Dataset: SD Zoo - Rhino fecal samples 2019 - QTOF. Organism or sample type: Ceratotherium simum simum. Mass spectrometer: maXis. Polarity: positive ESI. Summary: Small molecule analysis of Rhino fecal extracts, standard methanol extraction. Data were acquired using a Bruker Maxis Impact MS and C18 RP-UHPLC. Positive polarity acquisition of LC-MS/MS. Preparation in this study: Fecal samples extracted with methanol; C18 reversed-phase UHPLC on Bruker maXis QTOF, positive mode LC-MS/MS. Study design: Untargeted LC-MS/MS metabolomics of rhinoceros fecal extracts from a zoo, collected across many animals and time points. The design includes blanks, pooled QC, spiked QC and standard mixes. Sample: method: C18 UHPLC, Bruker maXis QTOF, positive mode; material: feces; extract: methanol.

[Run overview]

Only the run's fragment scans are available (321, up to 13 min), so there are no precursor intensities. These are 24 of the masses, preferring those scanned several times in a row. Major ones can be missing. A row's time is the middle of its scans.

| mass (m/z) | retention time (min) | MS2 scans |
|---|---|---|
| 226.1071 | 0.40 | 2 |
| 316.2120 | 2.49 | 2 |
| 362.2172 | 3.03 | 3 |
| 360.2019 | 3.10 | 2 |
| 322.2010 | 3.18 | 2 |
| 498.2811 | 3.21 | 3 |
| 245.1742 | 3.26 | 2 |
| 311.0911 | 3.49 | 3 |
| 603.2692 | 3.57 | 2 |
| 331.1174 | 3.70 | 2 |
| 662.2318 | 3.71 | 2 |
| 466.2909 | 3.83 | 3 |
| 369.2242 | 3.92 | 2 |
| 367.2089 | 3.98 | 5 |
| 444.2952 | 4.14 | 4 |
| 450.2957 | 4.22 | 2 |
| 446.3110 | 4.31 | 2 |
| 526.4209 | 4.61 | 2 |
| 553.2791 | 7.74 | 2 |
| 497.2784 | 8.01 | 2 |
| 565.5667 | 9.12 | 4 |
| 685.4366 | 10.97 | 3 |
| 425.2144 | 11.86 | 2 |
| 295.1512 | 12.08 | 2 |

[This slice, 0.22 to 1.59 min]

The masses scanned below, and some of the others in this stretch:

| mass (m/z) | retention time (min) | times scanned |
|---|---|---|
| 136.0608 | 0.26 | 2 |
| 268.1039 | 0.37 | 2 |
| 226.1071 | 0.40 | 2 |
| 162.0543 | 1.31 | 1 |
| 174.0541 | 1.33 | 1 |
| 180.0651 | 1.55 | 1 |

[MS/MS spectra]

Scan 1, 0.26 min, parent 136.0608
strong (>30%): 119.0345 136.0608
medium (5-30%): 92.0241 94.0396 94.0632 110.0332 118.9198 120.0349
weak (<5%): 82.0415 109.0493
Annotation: Neutral formula C5H5N5 ([M+H]+); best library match Adenine, SMILES Nc1ncnc2[nH]cnc12.
Peaks: 136.0608 precursor; 119.0345 C5H3N4+ (loss of NH3); 109.0493 C4H5N4+ (loss of HCN); 94.0396 C4H4N3+ (loss of CH2N2); 92.0241 C4H2N3+ (loss of CH4N2)

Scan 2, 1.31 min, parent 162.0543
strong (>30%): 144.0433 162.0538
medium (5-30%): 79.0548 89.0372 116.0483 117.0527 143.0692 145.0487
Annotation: C9H8NO2+; most likely C9H7NO2 as [M+H]+. No structure assigned. (p = 1.00).
Peaks: 162.0538 precursor; 144.0433 C9H6NO+ (loss of H2O); 116.0483 C8H6N+ (loss of CH2O2); 89.0372 C7H5+ (loss of C2H3NO2); 79.0548 C6H7+ (loss of C3HNO2)
Chance of each structure for C9H7NO2 [M+H]+: 2,4-Quinolinediol, Oc1cc(O)c2ccccc2n1: 18%; 2,8-Quinolinediol, O=c1ccc2cccc(O)c2[nH]1: 6%; quinoline-2,6-diol, Oc1ccc2nc(O)ccc2c1: 4%; 7-hydroxy-1H-quinolin-2-one, O=c1ccc2ccc(O)cc2[nH]1: 4%; not listed: 68%

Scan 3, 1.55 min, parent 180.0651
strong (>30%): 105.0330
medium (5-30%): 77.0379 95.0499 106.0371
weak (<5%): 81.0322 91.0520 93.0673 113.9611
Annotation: Composition C9H10NO3+; not identified further. (p = 1.00). Likely class: Benzene and substituted derivatives.
Peaks: 105.0330 C7H5O+ (loss of C2H5NO2); 95.0499 C6H7O+ (loss of C3H3NO2); 77.0379 C6H5+

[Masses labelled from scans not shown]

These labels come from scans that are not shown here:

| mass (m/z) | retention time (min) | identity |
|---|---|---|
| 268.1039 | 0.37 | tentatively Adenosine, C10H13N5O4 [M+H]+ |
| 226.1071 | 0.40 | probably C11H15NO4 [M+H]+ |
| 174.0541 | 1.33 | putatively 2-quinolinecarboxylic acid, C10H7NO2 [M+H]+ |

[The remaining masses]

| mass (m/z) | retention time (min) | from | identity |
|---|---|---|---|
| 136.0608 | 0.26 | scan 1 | putatively Adenine, C5H5N5 [M+H]+ |
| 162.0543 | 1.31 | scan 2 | probably C9H7NO2 [M+H]+ |
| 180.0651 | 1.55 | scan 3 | C9H10NO3+ |